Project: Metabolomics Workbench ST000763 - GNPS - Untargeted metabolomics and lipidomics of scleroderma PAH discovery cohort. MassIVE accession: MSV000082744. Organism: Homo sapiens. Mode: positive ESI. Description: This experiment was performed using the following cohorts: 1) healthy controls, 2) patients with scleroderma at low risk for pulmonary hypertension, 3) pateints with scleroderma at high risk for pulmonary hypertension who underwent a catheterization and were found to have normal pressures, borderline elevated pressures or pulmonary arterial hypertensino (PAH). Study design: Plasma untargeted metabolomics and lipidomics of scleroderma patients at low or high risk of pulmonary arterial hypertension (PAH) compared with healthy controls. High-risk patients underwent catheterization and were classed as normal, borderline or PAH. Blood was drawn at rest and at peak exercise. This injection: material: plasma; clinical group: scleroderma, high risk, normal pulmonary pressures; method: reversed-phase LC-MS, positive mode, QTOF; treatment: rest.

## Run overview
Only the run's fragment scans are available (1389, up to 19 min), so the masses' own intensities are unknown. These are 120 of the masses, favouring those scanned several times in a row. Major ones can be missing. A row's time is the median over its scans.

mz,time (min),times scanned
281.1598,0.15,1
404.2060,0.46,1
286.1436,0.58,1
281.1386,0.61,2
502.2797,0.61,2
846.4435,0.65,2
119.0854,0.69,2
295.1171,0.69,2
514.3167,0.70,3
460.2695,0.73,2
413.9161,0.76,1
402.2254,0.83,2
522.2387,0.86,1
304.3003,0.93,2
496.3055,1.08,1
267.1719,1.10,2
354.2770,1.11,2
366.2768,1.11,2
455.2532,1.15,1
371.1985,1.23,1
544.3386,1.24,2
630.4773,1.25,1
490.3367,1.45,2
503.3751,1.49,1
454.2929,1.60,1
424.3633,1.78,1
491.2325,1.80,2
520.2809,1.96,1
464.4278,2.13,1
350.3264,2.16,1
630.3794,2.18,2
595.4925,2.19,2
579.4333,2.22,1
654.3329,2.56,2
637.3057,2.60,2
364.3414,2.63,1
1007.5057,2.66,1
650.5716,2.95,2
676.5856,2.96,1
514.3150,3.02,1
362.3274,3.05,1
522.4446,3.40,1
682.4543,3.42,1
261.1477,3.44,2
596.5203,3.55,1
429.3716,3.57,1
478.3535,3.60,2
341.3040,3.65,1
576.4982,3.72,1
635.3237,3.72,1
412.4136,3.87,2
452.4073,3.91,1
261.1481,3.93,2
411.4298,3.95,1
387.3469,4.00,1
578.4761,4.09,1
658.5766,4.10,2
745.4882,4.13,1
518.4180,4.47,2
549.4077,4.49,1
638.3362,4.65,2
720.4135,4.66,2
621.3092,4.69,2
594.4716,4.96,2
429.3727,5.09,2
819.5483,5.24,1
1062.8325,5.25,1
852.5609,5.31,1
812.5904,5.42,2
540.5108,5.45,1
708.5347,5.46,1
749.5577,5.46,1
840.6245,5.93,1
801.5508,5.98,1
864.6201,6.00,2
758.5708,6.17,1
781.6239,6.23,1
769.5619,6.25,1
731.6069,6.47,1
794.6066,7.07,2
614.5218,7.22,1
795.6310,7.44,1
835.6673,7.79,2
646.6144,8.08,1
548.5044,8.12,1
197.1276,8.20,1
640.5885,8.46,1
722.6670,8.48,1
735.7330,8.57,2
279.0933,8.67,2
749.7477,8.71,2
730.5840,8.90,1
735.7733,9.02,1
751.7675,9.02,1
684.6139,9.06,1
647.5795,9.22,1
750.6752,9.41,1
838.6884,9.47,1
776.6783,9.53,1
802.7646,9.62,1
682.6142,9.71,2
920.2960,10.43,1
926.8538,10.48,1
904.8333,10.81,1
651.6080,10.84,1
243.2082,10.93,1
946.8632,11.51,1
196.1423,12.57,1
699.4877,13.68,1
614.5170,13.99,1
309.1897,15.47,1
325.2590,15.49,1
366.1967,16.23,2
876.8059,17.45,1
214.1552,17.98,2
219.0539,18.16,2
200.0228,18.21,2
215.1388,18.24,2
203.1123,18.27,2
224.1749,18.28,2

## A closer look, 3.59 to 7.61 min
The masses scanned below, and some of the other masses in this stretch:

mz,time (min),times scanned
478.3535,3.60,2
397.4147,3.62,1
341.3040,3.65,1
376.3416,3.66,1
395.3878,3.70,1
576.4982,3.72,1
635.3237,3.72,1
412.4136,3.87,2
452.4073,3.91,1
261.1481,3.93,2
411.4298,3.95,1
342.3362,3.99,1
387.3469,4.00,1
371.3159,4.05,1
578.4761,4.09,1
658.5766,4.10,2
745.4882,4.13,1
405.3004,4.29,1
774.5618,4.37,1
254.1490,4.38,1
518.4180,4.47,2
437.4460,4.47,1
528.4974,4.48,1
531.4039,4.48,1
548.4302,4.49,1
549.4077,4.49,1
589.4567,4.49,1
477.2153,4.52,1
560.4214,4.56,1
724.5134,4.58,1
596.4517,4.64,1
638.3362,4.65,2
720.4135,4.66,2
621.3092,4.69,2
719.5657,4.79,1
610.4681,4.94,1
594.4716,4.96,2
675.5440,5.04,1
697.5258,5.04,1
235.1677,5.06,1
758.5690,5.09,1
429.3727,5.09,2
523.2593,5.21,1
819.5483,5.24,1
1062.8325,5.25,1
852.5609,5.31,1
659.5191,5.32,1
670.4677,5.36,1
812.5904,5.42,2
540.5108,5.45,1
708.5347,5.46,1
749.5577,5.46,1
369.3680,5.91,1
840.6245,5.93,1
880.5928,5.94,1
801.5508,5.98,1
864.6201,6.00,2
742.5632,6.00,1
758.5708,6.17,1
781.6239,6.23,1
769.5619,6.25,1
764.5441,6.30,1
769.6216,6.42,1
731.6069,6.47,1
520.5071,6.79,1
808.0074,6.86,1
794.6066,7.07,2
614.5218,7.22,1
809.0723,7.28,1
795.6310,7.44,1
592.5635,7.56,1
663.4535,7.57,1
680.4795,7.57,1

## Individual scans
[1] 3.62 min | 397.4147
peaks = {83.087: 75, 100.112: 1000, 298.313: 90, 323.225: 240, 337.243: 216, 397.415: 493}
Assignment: Ion formula C25H53N2O+; adduct and structure open.
Fragment ions:
- 100.112 C6H14N+
- 298.313 C19H40NO+
- 397.415 C25H53N2O+ (precursor)
Structure candidates for C25H52N2O [M+H]+, most likely first:
- CCCCCCCCCCCCCCCCCCC(=O)NCCCCCCN (in silico), p=0.14
- not listed, p=0.86

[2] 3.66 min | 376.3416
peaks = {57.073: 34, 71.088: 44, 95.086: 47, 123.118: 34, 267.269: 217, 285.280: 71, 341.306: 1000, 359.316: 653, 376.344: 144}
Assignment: C21H46NO4+; most likely C21H42O4 as [M+NH4]+. No structure assigned. Class: Glycerolipids.
Fragment ions:
- 95.086 C7H11+
- 267.269 C18H35O+
- 285.280 C18H37O2+
- 341.306 C21H41O3+
- 359.316 C21H43O4+
- 376.344 C21H46NO4+ (precursor)

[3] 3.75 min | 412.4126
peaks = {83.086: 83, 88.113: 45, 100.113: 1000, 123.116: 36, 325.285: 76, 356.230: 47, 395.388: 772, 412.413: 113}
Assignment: Ion formula C26H54NO2+; adduct and structure open.
Fragment ions:
- 83.086 C6H11+
- 100.113 C6H14N+
- 395.388 C26H51O2+
- 412.413 C26H54NO2+ (precursor)
Structure candidates for C26H53NO2 [M+H]+, most likely first:
- N-(1-hydroxyhexan-2-yl)icosanamide, CCCCCCCCCCCCCCCCCCCC(=O)NC(CO)CCCC, p=0.11
- 2-aminoethyl tetracosanoate, CCCCCCCCCCCCCCCCCCCCCCCC(=O)OCCN, p=0.04
- CCCCCCCCCCCCCCCCCCCC(=O)NCCCCCCO (in silico), p=0.04
- not listed, p=0.81

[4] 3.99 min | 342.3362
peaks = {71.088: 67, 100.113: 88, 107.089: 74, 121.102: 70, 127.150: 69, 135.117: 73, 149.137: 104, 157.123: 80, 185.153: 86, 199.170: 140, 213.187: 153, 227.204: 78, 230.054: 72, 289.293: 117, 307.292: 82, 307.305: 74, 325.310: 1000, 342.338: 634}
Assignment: Ion formula C21H44NO2+; adduct and structure open.
Fragment ions:
- 121.102 C9H13+
- 135.117 C10H15+
- 157.123 C9H17O2+
- 199.170 C12H23O2+
- 325.310 C21H41O2+
- 342.338 C21H44NO2+ (precursor)

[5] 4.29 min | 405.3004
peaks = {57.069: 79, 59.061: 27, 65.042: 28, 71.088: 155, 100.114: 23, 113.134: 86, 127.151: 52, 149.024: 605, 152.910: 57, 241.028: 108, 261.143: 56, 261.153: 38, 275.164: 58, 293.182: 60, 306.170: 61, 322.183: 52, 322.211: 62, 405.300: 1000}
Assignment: Ion formula C25H41O4+; adduct and structure open.
Fragment ions:
- 149.024 C8H5O3+
- 275.164 C17H23O3+
- 405.300 C25H41O4+ (precursor)
Structure candidates for C25H40O4 [M+H]+, most likely first:
- CC(C)CCCCCCOC(=O)c1ccccc1C(=O)OCCCCCC(C)C, p=0.13
- 2-O-(6-methylheptyl) 1-O-nonyl benzene-1,2-dicarboxylate, CCCCCCCCCOC(=O)c1ccccc1C(=O)OCCCCCC(C)C, p=0.04
- 2-(14-methylhexadecoxycarbonyl)benzoic acid, CCC(C)CCCCCCCCCCCCCOC(=O)c1ccccc1C(=O)O, p=0.03
- 2-(15-methylhexadecoxycarbonyl)benzoic acid, CC(C)CCCCCCCCCCCCCCOC(=O)c1ccccc1C(=O)O, p=0.03
- not listed, p=0.77

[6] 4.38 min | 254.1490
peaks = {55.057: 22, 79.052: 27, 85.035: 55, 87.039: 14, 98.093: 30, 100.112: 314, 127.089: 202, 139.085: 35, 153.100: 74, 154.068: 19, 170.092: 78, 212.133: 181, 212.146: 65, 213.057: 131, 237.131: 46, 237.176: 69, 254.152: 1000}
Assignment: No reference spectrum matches. No confident formula. Fragments with one fitting formula: 170.092 C7H12N3O2+, 100.112 C6H14N+.

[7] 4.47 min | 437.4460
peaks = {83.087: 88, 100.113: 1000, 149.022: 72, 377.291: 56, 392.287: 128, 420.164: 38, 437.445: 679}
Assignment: C28H57N2O+; most likely C28H56N2O as [M+H]+. No structure assigned.
Fragment ions:
- 100.113 C6H14N+
- 437.445 C28H57N2O+ (precursor)

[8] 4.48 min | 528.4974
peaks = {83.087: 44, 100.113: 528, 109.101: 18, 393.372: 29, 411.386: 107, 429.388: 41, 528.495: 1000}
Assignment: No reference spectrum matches. Tentative formulas, best first: C32H66NO4+ 0.73. Assuming C32H66NO4+: fragments: 411.386 C26H51O3+, 83.087 C6H11+.

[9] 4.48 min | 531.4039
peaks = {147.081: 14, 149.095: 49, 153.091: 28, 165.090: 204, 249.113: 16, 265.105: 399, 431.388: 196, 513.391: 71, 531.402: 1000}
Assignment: Ion formula C33H55O5+; adduct and structure open. This ion alone may not settle the call.

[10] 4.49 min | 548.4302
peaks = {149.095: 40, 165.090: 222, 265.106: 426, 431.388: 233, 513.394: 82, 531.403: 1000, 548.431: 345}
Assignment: vitamin e succinate, Cc1c(C)c2c(c(C)c1OC(=O)CCC(=O)O)CCC(C)(CCCC(C)CCCC(C)CCCC(C)C)O2 or a close isomer (C33H54O5, [M+NH4]+). Class: Prenol lipids.
Fragment ions:
- 165.090 C10H13O2+
- 265.106 C14H17O5+
- 431.388 C29H51O2+
- 513.394 C33H53O4+
- 531.403 C33H55O5+
- 548.431 C33H58NO5+ (precursor)

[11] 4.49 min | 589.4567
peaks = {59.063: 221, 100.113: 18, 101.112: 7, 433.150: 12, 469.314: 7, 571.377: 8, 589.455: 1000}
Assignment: Ion formula C35H61N2O5+; adduct and structure open. This ion alone may not settle the call.

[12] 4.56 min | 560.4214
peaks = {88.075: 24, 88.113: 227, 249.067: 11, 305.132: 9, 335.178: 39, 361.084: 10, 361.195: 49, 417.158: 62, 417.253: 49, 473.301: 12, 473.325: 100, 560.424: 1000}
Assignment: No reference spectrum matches. No confident formula. Fragments with one fitting formula: 88.113 C5H14N+, 88.075 C4H10NO+.

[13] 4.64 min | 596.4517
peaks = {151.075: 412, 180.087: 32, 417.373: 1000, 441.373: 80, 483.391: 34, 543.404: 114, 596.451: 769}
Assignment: C34H62NO7+; most likely C34H58O7 as [M+NH4]+. No structure assigned. Class: Prenol lipids.
Fragment ions:
- 151.075 C9H11O2+
- 417.373 C28H49O2+
- 543.404 C34H55O5+
- 596.451 C34H62NO7+ (precursor)
Structure candidates for C34H58O7 [M+NH4]+, most likely first:
- Cc1c(OC2OC(CO)C(O)C(O)C2O)cc2c(c1C)OC(C)(CCCC(C)CCCC(C)CCCC(C)C)CC2 (in silico), p=0.08
- Cc1c(C)c2c(c(C3OC(CO)C(O)C(O)C3O)c1O)CCC(C)(CCCC(C)CCCC(C)CCCC(C)C)O2, p=0.05
- not listed, p=0.87

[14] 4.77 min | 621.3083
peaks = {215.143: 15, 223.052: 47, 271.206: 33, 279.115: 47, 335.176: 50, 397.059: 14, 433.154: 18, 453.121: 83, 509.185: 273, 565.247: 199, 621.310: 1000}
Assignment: C33H51O7P2+; most likely C33H50O7P2 as [M+H]+. No structure assigned. Class: Benzene and substituted derivatives.
Fragment ions:
- 215.143 C15H19O+
- 223.052 C11H12O3P+
- 271.206 C19H27O+
- 279.115 C15H20O3P+
- 397.059 C17H19O7P2+
- 433.154 C19H31O7P2+
- 453.121 C21H27O7P2+
- 509.185 C25H35O7P2+
- 565.247 C29H43O7P2+
- 621.310 C33H51O7P2+ (precursor)

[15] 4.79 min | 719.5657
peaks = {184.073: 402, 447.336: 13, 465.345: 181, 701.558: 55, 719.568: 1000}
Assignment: C39H80N2O7P+; most likely C39H79N2O7P as [M+H]+. No structure assigned.
Fragment ions:
- 184.073 C5H15NO4P+
- 465.345 C23H50N2O5P+
- 701.558 C39H78N2O6P+
- 719.568 C39H80N2O7P+ (precursor)

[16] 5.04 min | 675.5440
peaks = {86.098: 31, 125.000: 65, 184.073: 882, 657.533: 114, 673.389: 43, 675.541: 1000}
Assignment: SM 32:1;O2, C37H75N2O6P, [M+H]+; sphingomyelin by its class-specific fragments. Sum composition; the individual chains are not resolved.
Fragment ions:
- 125.000 C2H6O4P+
- 184.073 C5H15NO4P+
- 657.533 C37H74N2O5P+
- 675.541 C37H76N2O6P+ (precursor)

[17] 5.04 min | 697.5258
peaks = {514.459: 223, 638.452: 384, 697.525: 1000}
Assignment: Appears at about the same time as scan 16, and together they fit one molecule, C37H75N2O6P, as [M+H]+ there and [M+Na]+ here. [M+Na]+ of SM 32:1;O2, C37H75N2O6P.
Fragment ions:
- 514.459 C32H61NNaO2+
- 638.452 C34H66NNaO6P+
- 697.525 C37H75N2NaO6P+ (precursor)

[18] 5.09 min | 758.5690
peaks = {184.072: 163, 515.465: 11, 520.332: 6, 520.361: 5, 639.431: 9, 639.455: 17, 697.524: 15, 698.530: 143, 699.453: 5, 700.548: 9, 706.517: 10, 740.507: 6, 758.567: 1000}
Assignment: Level 3: PC 34:2 | C42H80NO8P | [M+H]+.
Fragment ions:
- 515.465 C31H63O5+
- 706.517 C41H73NO6P+
- 758.567 C42H81NO8P+ (precursor)

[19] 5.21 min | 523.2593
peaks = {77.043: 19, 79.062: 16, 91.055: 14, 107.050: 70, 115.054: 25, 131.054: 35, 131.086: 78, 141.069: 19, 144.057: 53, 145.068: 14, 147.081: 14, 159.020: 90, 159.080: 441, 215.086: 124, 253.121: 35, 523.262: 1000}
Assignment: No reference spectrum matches. No confident formula. Fragments with one fitting formula: 131.086 C10H11+, 115.054 C9H7+.

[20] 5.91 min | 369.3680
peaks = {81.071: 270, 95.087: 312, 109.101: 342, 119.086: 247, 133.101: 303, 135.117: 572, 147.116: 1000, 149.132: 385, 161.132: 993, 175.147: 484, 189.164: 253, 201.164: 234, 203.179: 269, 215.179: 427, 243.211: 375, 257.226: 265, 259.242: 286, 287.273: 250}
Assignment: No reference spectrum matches. No confident formula. Fragments with one fitting formula: 161.132 C12H17+, 149.132 C11H17+, 147.116 C11H15+, 135.117 C10H15+, 133.101 C10H13+, 119.086 C9H11+, 109.101 C8H13+, 81.071 C6H9+.

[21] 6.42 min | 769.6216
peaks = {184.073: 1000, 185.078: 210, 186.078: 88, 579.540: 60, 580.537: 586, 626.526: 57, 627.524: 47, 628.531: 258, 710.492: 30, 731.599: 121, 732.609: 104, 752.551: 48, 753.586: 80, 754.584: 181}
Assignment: Level 4: C44H86N2O6P+.
Fragment ions:
- 184.073 C5H15NO4P+
- 626.526 C37H73NO4P+

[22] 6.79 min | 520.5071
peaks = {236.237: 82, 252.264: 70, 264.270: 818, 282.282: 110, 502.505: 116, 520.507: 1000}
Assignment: Cer 18:1;O2/16:0, C34H67NO3, [M+H-H2O]+; ceramide by its class-specific fragments. Double-bond positions are not determined.
Fragment ions:
- 236.237 C16H30N+
- 264.270 C18H34N+
- 520.507 C34H66NO2+ (precursor)

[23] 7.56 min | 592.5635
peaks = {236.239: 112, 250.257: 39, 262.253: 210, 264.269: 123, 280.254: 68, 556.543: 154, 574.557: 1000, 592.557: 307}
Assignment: A weak lead: Cer 38:2;O2, C38H73NO3, [M+H]+.
Fragment ions:
- 236.239 C16H30N+
- 262.253 C18H32N+
- 264.269 C18H34N+
- 556.543 C38H70NO+
- 574.557 C38H72NO2+

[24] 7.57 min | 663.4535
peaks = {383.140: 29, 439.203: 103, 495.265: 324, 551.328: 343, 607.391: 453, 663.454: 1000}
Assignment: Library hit: Tris(2,4-di-tert-butylphenyl)phosphate; C42H63O4P; [M+H]+; CC(C)(C)c1cc(C(C)(C)C)ccc1OP(=O)(Oc1ccc(C(C)(C)C)cc1C(C)(C)C)Oc1ccc(C(C)(C)C)cc1C(C)(C)C. A positional isomer or stereoisomer could give the same spectrum. (Organic phosphoric acids and derivatives).
Fragment ions:
- 383.140 C22H24O4P+
- 439.203 C26H32O4P+
- 495.265 C30H40O4P+
- 551.328 C34H48O4P+
- 607.391 C38H56O4P+
- 663.454 C42H64O4P+ (precursor)

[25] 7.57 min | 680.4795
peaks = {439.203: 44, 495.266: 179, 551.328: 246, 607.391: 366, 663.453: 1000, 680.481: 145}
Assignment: Elutes with scan 24, and the two masses fit one molecule, C42H63O4P, as [M+H]+ there and [M+NH4]+ here. Likely Tris(2,4-di-tert-butylphenyl)phosphate, CC(C)(C)c1ccc(OP(=O)(Oc2ccc(C(C)(C)C)cc2C(C)(C)C)Oc2ccc(C(C)(C)C)cc2C(C)(C)C)c(C(C)(C)C)c1 (C42H63O4P, [M+NH4]+). Class: Organic phosphoric acids and derivatives.
Fragment ions:
- 439.203 C26H32O4P+
- 495.266 C30H40O4P+
- 551.328 C34H48O4P+
- 607.391 C38H56O4P+
- 663.453 C42H64O4P+
- 680.481 C42H67NO4P+ (precursor)
Structure candidates for C42H63O4P [M+NH4]+, most likely first:
- Tris(2,4-di-tert-butylphenyl)phosphate, CC(C)(C)c1ccc(OP(=O)(Oc2ccc(C(C)(C)C)cc2C(C)(C)C)Oc2ccc(C(C)(C)C)cc2C(C)(C)C)c(C(C)(C)C)c1, p=0.73
- tris(3,5-ditert-butylphenyl) phosphate, CC(C)(C)c1cc(OP(=O)(Oc2cc(C(C)(C)C)cc(C(C)(C)C)c2)Oc2cc(C(C)(C)C)cc(C(C)(C)C)c2)cc(C(C)(C)C)c1, p=0.04
- not listed, p=0.23

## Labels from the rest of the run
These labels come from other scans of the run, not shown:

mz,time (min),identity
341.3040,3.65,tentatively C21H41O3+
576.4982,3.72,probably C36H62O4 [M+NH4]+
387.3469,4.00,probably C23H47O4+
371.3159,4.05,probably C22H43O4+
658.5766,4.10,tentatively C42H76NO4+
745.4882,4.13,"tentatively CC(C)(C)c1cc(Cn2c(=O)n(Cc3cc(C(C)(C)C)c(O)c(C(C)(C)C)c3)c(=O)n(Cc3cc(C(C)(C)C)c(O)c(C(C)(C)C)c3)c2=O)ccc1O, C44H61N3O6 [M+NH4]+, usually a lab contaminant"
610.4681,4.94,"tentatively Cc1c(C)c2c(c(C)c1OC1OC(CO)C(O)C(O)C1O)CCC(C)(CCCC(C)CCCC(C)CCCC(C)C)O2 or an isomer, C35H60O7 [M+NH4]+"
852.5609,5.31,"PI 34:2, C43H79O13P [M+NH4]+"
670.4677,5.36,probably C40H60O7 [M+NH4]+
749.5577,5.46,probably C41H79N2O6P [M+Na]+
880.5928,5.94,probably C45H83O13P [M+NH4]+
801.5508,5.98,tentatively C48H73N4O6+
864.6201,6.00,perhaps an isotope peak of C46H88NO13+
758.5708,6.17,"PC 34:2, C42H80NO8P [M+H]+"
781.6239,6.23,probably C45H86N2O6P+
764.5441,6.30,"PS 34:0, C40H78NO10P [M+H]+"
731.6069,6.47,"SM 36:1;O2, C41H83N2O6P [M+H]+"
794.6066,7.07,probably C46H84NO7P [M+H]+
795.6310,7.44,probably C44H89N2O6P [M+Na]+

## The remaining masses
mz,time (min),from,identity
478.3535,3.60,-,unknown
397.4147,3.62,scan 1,C25H53N2O+
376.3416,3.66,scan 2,probably C21H42O4 [M+NH4]+
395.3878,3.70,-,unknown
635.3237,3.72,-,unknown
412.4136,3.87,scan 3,C26H54NO2+
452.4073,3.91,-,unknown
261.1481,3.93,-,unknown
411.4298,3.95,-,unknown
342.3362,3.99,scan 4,C21H44NO2+
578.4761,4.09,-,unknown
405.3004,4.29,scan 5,C25H41O4+
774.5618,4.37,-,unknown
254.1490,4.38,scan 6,unknown
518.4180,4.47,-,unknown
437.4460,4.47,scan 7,probably C28H56N2O [M+H]+
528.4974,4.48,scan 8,unknown
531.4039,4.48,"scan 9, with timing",probably [M+H]+ of the molecule that gives 548.4302 (vitamin e succinate or an isomer)
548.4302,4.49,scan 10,"vitamin e succinate or an isomer, C33H54O5 [M+NH4]+"
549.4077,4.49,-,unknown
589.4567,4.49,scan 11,probably C35H61N2O5+
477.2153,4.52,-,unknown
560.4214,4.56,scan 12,unknown
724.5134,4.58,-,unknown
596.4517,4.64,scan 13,probably C34H58O7 [M+NH4]+
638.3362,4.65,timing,probably [M+NH4]+ of the molecule that gives 621.3092 (C33H50O7P2)
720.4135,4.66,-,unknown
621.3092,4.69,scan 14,probably C33H50O7P2 [M+H]+
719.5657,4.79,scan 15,probably C39H79N2O7P [M+H]+
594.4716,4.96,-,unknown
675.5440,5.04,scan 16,"SM 32:1;O2, C37H75N2O6P [M+H]+"
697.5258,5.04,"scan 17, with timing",probably [M+Na]+ of the molecule that gives 675.5440 (SM 32:1;O2)
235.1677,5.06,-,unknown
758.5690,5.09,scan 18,"PC 34:2, C42H80NO8P [M+H]+"
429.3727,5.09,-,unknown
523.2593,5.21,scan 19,unknown
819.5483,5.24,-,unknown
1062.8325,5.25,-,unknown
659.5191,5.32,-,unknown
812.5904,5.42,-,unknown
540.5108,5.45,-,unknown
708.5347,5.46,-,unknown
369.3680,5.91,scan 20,unknown
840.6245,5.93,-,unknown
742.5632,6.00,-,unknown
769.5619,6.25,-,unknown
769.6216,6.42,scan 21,C44H86N2O6P+
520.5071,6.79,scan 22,"Cer 18:1;O2/16:0, C34H67NO3 [M+H-H2O]+"
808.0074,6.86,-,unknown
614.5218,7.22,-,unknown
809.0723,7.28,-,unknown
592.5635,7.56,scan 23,"tentatively Cer 38:2;O2, C38H73NO3 [M+H]+"
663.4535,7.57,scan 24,"putatively Tris(2,4-di-tert-butylphenyl)phosphate, C42H63O4P [M+H]+, usually a lab contaminant"
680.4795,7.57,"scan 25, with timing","probably [M+NH4]+ of the molecule that gives 663.4535 (putatively Tris(2,4-di-tert-butylphenyl)phosphate), usually a lab contaminant"

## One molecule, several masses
- At 4.49 min, 2 masses probably come from one molecule, vitamin e succinate or an isomer (C33H54O5): 548.4302 [M+NH4]+ and 531.4039 [M+H]+.
- At 4.69 min, 2 masses probably come from one molecule, C33H50O7P2: 621.3092 [M+H]+ and 638.3362 [M+NH4]+.
- At 5.04 min, 2 masses probably come from one molecule, SM 32:1;O2 (C37H75N2O6P): 675.5440 [M+H]+ and 697.5258 [M+Na]+.
- At 7.57 min, 2 masses probably come from one molecule, putatively Tris(2,4-di-tert-butylphenyl)phosphate (C42H63O4P), usually a lab contaminant: 663.4535 [M+H]+ and 680.4795 [M+NH4]+.